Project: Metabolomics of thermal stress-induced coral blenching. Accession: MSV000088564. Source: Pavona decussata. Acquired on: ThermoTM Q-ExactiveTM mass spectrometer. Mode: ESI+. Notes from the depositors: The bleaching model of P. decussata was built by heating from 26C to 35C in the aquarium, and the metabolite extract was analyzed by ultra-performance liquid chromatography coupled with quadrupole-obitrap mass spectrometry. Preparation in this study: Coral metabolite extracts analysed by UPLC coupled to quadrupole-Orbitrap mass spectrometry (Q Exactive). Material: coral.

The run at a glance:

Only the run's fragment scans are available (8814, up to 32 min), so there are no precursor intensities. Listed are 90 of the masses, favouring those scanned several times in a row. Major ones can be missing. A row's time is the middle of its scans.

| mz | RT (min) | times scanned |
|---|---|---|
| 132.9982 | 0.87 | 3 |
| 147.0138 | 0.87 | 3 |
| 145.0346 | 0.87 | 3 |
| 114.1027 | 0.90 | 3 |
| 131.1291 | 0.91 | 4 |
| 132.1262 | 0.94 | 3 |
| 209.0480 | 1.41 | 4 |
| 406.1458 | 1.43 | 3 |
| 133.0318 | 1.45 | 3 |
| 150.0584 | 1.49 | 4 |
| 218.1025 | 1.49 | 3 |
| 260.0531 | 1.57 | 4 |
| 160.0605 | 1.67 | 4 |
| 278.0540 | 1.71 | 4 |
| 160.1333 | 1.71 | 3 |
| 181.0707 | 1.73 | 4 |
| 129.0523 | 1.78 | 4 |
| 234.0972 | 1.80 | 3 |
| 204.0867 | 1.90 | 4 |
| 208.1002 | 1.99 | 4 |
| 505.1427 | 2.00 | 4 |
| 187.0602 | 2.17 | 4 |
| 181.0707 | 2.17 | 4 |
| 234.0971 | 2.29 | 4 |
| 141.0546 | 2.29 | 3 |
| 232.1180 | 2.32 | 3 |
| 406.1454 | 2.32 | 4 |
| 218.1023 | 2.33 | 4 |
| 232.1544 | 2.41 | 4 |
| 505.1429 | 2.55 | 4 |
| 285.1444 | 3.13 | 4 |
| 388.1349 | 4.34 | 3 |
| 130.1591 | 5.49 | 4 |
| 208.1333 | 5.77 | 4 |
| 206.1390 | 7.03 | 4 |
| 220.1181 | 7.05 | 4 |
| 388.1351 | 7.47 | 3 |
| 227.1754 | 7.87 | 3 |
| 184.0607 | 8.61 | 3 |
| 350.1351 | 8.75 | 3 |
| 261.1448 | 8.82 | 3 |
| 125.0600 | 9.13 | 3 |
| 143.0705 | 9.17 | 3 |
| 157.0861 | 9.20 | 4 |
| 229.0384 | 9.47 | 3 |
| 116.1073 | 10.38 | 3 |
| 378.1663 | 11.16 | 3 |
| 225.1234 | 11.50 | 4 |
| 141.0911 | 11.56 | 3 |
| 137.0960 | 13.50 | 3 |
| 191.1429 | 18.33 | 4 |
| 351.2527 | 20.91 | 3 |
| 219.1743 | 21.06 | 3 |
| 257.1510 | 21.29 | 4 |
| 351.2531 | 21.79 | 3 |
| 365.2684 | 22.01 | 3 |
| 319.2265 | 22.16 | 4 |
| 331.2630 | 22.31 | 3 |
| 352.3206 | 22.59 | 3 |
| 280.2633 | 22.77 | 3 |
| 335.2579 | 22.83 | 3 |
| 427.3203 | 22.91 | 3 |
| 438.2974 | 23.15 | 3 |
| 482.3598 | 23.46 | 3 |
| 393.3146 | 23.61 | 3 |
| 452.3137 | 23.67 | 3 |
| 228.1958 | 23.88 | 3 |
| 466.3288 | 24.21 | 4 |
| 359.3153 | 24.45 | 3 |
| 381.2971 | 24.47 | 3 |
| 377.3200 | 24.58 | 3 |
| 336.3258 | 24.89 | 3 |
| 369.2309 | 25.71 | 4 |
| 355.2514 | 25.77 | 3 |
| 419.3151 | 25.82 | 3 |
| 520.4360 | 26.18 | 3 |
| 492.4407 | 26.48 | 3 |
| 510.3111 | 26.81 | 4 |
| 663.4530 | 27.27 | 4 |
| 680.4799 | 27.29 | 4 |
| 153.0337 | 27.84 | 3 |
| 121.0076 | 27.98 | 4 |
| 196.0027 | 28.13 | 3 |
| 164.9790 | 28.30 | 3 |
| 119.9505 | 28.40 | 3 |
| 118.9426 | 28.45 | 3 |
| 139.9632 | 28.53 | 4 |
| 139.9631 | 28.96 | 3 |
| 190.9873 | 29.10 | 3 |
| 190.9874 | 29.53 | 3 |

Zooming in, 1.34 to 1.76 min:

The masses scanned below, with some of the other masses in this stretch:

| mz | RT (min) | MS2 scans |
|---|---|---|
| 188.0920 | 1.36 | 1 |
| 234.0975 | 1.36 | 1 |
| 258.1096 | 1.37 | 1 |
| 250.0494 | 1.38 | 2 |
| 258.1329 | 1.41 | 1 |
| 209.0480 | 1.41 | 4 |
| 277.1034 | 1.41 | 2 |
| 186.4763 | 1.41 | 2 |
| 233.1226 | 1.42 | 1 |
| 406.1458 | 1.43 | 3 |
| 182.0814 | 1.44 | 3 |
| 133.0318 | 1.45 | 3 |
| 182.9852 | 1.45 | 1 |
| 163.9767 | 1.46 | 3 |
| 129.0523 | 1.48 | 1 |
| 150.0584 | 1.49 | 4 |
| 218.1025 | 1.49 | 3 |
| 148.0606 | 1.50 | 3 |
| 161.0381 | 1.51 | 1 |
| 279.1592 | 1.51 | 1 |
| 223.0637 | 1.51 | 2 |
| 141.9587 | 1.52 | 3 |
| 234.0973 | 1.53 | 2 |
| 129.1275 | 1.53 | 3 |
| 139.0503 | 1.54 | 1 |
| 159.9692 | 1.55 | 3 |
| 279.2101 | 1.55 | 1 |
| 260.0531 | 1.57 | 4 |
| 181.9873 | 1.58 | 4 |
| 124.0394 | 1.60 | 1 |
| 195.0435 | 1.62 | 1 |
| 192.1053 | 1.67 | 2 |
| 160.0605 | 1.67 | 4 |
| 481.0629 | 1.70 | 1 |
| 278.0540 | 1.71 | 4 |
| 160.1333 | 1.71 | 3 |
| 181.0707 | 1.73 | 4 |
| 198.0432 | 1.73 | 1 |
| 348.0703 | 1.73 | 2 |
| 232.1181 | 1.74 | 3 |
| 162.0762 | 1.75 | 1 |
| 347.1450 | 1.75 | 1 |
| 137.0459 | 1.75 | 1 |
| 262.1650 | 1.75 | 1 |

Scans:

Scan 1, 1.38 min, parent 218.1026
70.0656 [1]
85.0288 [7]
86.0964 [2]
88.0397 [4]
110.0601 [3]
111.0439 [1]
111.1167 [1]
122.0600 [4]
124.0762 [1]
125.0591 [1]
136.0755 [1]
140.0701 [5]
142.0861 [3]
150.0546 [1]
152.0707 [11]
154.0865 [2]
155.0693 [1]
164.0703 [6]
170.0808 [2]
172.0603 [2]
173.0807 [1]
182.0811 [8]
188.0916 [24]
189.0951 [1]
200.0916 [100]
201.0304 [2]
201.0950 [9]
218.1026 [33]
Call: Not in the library, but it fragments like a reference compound (CCCNC(C=O)C(O)C(O)C(O)CO) offset by -4.0313 = -H4. Ion C9H16NO5+, neutral C9H15NO5. The link is tentative.
Annotated peaks: 85.0288 = C4H5O2+; 86.0964 = C5H12N+; 110.0601 = C6H8NO+; 122.0600 = C7H8NO+; 124.0762 = C7H10NO+ loss of C2H6O4; 136.0755 = C8H10NO+; 140.0701 = C7H10NO2+ loss of C2H6O3; 152.0707 = C8H10NO2+; 154.0865 = C8H12NO2+ loss of CH2O2 + H2O; 164.0703 = C9H10NO2+ loss of 3 H2O; 182.0811 = C9H12NO3+ loss of 2 H2O; 200.0916 = C9H14NO4+ loss of H2O; 218.1026 = precursor

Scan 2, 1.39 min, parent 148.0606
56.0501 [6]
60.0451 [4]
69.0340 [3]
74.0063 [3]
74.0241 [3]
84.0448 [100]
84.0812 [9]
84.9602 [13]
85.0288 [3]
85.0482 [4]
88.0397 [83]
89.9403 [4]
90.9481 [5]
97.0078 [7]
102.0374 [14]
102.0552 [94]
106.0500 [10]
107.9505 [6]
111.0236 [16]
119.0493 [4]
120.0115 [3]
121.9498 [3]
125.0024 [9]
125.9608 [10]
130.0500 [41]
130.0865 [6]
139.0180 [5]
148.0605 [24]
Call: C5H10NO4+; most likely C5H9NO4 as [M+H]+. No structure assigned. (p = 0.94).
Ranked candidates for C5H9NO4 [M+H]+: glutamic acid, NC(CCC(=O)O)C(=O)O (45%); N-acetylserine, CC(=O)NC(CO)C(=O)O (8%); not listed (47%)
Annotated peaks: 56.0501 = C3H6N+ loss of C2H4O4; 60.0451 = C2H6NO+ loss of C3H4O3; 84.0448 = C4H6NO+ loss of CH2O2 + H2O; 88.0397 = C3H6NO2+ loss of C2H4O2; 102.0552 = C4H8NO2+ loss of CH2O2; 106.0500 = C3H8NO3+ loss of C2H2O; 130.0500 = C5H8NO3+ loss of H2O; 148.0605 = precursor

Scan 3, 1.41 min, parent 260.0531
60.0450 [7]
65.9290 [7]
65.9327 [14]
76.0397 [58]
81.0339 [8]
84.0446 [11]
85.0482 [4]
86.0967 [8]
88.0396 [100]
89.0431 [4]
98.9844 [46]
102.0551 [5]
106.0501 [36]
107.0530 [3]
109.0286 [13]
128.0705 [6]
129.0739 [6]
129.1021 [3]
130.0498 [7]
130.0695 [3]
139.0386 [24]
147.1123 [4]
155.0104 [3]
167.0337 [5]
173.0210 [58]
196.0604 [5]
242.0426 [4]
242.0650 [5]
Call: [M+H]+ of C6H14NO8P, probably glycero-3-phosphoserine, NC(COP(=O)(O)OCC(O)CO)C(=O)O. (p = 0.74).
Ranked candidates for C6H14NO8P [M+H]+: glycero-3-phosphoserine, NC(COP(=O)(O)OCC(O)CO)C(=O)O (74%); NC(COP(=O)(O)OC(CO)CO)C(=O)O (4%); not listed (22%)
Annotated peaks: 60.0450 = C2H6NO+; 76.0397 = C2H6NO2+; 81.0339 = C5H5O+; 84.0446 = C4H6NO+; 86.0967 = C5H12N+; 88.0396 = C3H6NO2+; 98.9844 = H4O4P+; 102.0551 = C4H8NO2+; 106.0501 = C3H8NO3+; 109.0286 = C6H5O2+; 128.0705 = C6H10NO2+; 130.0498 = C5H8NO3+; 173.0210 = C3H10O6P+ loss of C3H5NO2

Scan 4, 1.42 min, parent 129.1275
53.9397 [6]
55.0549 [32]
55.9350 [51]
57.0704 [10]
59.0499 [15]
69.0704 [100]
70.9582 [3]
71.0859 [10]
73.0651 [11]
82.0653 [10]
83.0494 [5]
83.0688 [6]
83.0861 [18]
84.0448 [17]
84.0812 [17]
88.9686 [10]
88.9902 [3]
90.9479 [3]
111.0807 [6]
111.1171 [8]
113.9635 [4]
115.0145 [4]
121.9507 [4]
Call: Precursor loses C2H6O to 83.0861, C4H8 to 73.0651. Low-mass fragments fit 111.1171 C8H15+, 84.0812 C5H10N+, 83.0861 C6H11+, 73.0651 C4H9O+, 71.0859 C5H11+, 69.0704 C5H9+, 59.0499 C3H7O+, 57.0704 C4H9+, 55.0549 C4H7+.

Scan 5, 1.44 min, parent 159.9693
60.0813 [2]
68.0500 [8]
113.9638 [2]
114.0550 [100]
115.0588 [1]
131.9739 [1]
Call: No annotation.

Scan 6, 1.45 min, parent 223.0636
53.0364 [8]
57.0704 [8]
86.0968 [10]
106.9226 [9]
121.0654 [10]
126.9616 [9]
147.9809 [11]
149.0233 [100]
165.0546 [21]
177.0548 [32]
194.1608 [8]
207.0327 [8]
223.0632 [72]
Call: Low-mass fragments fit 121.0654 C8H9O+, 57.0704 C4H9+.

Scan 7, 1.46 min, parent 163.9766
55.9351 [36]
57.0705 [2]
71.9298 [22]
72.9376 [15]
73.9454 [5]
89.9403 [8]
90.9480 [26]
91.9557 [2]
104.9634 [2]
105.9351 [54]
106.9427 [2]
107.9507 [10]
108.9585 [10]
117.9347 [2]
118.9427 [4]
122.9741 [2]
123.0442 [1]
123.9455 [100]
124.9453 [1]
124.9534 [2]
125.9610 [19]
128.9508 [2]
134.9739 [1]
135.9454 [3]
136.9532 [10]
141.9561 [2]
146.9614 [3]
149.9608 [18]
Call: Reads as inorganic or metal-containing ion. (p = 0.80)

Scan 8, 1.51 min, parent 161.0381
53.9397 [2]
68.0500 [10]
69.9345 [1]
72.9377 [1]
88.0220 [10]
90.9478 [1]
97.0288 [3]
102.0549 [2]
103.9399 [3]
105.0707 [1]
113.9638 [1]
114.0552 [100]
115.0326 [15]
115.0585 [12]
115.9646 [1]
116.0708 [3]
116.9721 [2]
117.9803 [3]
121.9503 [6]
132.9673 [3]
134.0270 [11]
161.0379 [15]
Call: Candidate ion formulas, none certain: C5H9N2O2S+ 0.88. The first would be C5H8N2O2S as [M+H]+. Under C5H9N2O2S+: fragments: 134.0270 C4H8NO2S+, 115.0326 C4H7N2S+, 114.0552 C5H8NO2+, 88.0220 C3H6NS+, 68.0500 C4H6N+. Precursor loses HCN to 134.0270, CH2O2 to 115.0326.

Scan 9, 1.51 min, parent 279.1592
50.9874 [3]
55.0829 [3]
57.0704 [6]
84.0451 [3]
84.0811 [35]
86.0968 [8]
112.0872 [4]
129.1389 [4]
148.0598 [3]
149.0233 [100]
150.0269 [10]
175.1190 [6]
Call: Low-mass fragments fit 86.0968 C5H12N+, 84.0811 C5H10N+, 57.0704 C4H9+.

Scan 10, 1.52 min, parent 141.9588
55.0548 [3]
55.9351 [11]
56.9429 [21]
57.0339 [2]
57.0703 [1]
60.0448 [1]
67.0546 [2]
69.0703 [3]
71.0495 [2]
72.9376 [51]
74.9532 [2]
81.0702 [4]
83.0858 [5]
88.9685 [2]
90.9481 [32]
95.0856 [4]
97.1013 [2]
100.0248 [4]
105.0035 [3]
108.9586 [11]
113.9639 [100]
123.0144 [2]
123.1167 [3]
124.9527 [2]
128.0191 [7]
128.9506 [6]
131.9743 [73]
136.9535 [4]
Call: Reads as inorganic or metal-containing ion. (p = 0.80)

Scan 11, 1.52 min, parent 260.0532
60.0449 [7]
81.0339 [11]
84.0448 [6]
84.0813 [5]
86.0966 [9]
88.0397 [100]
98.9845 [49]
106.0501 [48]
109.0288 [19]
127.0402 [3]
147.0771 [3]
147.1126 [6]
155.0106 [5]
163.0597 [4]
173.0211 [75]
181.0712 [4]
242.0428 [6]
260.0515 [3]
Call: [M+H]+ of C6H14NO8P, probably glycero-3-phosphoserine, NC(COP(=O)(O)OCC(O)CO)C(=O)O. (p = 0.73).
Ranked candidates for C6H14NO8P [M+H]+: glycero-3-phosphoserine, NC(COP(=O)(O)OCC(O)CO)C(=O)O (73%); NC(COP(=O)(O)OC(CO)CO)C(=O)O (5%); not listed (22%)
Annotated peaks: 60.0449 = C2H6NO+; 81.0339 = C5H5O+; 84.0448 = C4H6NO+; 84.0813 = C5H10N+; 86.0966 = C5H12N+; 88.0397 = C3H6NO2+; 98.9845 = H4O4P+; 106.0501 = C3H8NO3+; 109.0288 = C6H5O2+; 155.0106 = C3H8O5P+; 173.0211 = C3H10O6P+ loss of C3H5NO2; 242.0428 = C6H13NO7P+ loss of H2O; 260.0515 = precursor

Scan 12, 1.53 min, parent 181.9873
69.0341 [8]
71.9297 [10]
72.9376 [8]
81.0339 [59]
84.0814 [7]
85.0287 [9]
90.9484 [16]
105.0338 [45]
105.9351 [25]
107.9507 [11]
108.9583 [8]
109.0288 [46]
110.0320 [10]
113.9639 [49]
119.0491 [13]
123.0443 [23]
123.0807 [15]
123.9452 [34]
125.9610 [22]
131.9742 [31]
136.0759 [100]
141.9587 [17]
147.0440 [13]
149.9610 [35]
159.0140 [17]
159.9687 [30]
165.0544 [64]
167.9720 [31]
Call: Reads as inorganic or metal-containing ion. This scan alone may not settle the call. (p = 0.78)

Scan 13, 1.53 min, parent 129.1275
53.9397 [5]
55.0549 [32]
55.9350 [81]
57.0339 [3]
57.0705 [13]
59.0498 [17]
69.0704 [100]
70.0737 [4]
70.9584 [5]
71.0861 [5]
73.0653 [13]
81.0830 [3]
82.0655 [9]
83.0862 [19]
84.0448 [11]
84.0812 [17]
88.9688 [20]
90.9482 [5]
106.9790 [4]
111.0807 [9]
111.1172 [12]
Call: Precursor loses H2O to 111.1172, C2H6O to 83.0862, C4H8 to 73.0653. Low-mass fragments fit 111.1172 C8H15+, 84.0812 C5H10N+, 83.0862 C6H11+, 73.0653 C4H9O+, 69.0704 C5H9+, 59.0498 C3H7O+, 57.0705 C4H9+, 55.0549 C4H7+.

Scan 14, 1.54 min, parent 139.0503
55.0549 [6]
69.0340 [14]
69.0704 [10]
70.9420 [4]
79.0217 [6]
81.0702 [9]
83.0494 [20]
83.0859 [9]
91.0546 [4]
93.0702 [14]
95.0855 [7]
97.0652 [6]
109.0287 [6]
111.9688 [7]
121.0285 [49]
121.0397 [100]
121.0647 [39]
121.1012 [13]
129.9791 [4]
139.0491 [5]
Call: C6H7N2O2+; most likely C6H6N2O2 as [M+H]+. No structure assigned. (p = 0.90).
Ranked candidates for C6H6N2O2 [M+H]+: Urocanic acid, O=C(O)C=Cc1cnc[nH]1 (11%); Nicoxamat, O=C(NO)c1cccnc1 (6%); 2-aminonicotinic acid, Nc1ncccc1C(=O)O (6%); not listed (77%)
Annotated peaks: 55.0549 = C4H7+ loss of C2N2O2; 69.0340 = C4H5O+ loss of C2H2N2O; 83.0494 = C5H7O+ loss of CN2O; 121.0397 = C6H5N2O+ loss of H2O; 139.0491 = precursor

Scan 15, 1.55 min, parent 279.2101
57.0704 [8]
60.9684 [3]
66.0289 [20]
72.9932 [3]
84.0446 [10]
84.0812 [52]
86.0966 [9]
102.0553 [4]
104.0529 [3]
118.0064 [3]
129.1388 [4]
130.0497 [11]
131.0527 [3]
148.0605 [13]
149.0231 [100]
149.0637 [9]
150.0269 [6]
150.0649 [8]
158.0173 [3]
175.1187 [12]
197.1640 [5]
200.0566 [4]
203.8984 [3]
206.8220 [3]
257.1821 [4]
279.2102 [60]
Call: Low-mass fragments fit 86.0966 C5H12N+, 57.0704 C4H9+.

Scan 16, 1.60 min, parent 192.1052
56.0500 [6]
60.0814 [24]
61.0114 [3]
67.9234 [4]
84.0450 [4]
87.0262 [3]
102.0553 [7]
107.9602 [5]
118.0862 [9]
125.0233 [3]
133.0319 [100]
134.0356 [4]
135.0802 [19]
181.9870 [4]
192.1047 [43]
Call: The ion is C8H18NO2S+. (p = 0.97).
Ranked candidates for C8H18NO2S [M]+: [(1S)-1-carboxy-3-methylsulfanylpropyl]-trimethylazanium, CSCCC(C(=O)O)[N+](C)(C)C (48%); not listed (52%)
Annotated peaks: 56.0500 = C3H6N+; 60.0814 = C3H10N+; 84.0450 = C4H6NO+; 102.0553 = C4H8NO2+ loss of C4H10S; 118.0862 = C5H12NO2+ loss of C3H6S; 133.0319 = C5H9O2S+ loss of C3H9N; 192.1047 = precursor

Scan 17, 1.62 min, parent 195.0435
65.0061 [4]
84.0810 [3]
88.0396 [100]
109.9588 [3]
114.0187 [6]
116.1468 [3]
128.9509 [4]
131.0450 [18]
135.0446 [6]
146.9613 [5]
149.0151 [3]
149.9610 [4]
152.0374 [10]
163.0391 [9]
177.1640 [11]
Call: C5H11N2O4S+; most likely C5H10N2O4S as [M+H]+. No structure assigned. (p = 0.99).
Ranked candidates for C5H10N2O4S [M+H]+: C[S+]([O-])CC(NC(N)=O)C(=O)O (in silico) (23%); not listed (77%)
Annotated peaks: 88.0396 = C3H6NO2+; 114.0187 = C4H4NO3+; 131.0450 = C4H7N2O3+ loss of CH4OS; 152.0374 = C4H10NO3S+ loss of HNCO

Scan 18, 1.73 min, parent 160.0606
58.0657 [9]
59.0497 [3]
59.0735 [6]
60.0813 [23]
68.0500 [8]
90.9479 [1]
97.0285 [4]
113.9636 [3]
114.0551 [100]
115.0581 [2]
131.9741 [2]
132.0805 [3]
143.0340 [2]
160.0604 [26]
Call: C6H10NO4+; most likely C6H9NO4 as [M+H]+. No structure assigned. (p = 0.94).
Ranked candidates for C6H9NO4 [M+H]+: O=C(O)C1CCC(C(=O)O)N1 (35%); CC1(C(=O)O)CC(C(=O)O)N1 (in silico) (7%); not listed (58%)
Annotated peaks: 58.0657 = C3H8N+; 60.0813 = C3H10N+ loss of C3O4; 68.0500 = C4H6N+ loss of C2H4O4; 114.0551 = C5H8NO2+ loss of CH2O2; 160.0604 = precursor

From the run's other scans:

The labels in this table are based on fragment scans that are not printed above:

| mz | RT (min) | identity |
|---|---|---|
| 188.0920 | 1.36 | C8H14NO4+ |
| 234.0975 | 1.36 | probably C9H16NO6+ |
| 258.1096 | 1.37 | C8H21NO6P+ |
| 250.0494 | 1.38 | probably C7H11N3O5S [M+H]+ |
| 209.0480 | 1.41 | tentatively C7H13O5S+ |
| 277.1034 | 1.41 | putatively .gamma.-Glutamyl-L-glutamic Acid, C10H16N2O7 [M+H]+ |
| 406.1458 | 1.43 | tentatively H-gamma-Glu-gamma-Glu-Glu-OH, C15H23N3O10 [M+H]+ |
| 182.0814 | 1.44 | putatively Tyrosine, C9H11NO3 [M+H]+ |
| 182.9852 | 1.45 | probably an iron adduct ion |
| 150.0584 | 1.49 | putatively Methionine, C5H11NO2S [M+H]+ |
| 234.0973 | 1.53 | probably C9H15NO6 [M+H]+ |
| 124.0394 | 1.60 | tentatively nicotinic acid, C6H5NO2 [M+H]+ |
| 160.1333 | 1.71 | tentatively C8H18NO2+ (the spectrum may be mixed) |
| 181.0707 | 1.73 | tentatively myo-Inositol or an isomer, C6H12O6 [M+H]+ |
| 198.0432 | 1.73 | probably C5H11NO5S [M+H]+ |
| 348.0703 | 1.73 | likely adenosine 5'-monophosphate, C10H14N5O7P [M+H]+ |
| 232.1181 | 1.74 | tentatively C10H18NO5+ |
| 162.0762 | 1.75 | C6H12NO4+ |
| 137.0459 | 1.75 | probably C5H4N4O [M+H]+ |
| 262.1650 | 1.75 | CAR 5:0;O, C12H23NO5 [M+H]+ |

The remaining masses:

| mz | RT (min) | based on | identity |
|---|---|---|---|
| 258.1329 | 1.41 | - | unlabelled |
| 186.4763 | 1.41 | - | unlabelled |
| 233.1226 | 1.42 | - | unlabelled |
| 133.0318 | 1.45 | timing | probably [M+H-NH3]+ of the molecule that gives 150.0584 (putatively Methionine) |
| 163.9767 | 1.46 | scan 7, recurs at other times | probably an inorganic or metal-containing ion (perhaps background, or a peak's tail) |
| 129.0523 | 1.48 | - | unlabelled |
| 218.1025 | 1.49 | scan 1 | C9H16NO5+ |
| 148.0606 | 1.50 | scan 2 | probably C5H9NO4 [M+H]+ |
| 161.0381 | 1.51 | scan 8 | unlabelled |
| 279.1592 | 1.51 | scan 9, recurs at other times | unlabelled (perhaps background, or a peak's tail) |
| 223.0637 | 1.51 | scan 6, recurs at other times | unlabelled (perhaps background, or a peak's tail) |
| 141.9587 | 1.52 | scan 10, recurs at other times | probably an inorganic or metal-containing ion (perhaps background, or a peak's tail) |
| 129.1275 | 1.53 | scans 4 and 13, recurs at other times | unlabelled (perhaps background, or a peak's tail) |
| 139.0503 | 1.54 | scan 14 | probably C6H6N2O2 [M+H]+ |
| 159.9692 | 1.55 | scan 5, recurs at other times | unlabelled (perhaps background, or a peak's tail) |
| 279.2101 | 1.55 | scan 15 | unlabelled |
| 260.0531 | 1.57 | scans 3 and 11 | likely glycero-3-phosphoserine, C6H14NO8P [M+H]+ |
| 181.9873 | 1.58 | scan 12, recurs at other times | probably an inorganic or metal-containing ion (perhaps background, or a peak's tail) |
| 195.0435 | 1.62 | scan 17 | probably C5H10N2O4S [M+H]+ |
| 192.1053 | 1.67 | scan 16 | C8H18NO2S+ |
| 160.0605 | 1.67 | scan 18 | probably C6H9NO4 [M+H]+ |
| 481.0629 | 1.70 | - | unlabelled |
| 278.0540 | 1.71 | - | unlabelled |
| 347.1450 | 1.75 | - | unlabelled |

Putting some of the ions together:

- At 1.49 min, 2 masses probably come from one molecule, putatively Methionine (C5H11NO2S): 150.0584 [M+H]+ and 133.0318 [M+H-NH3]+.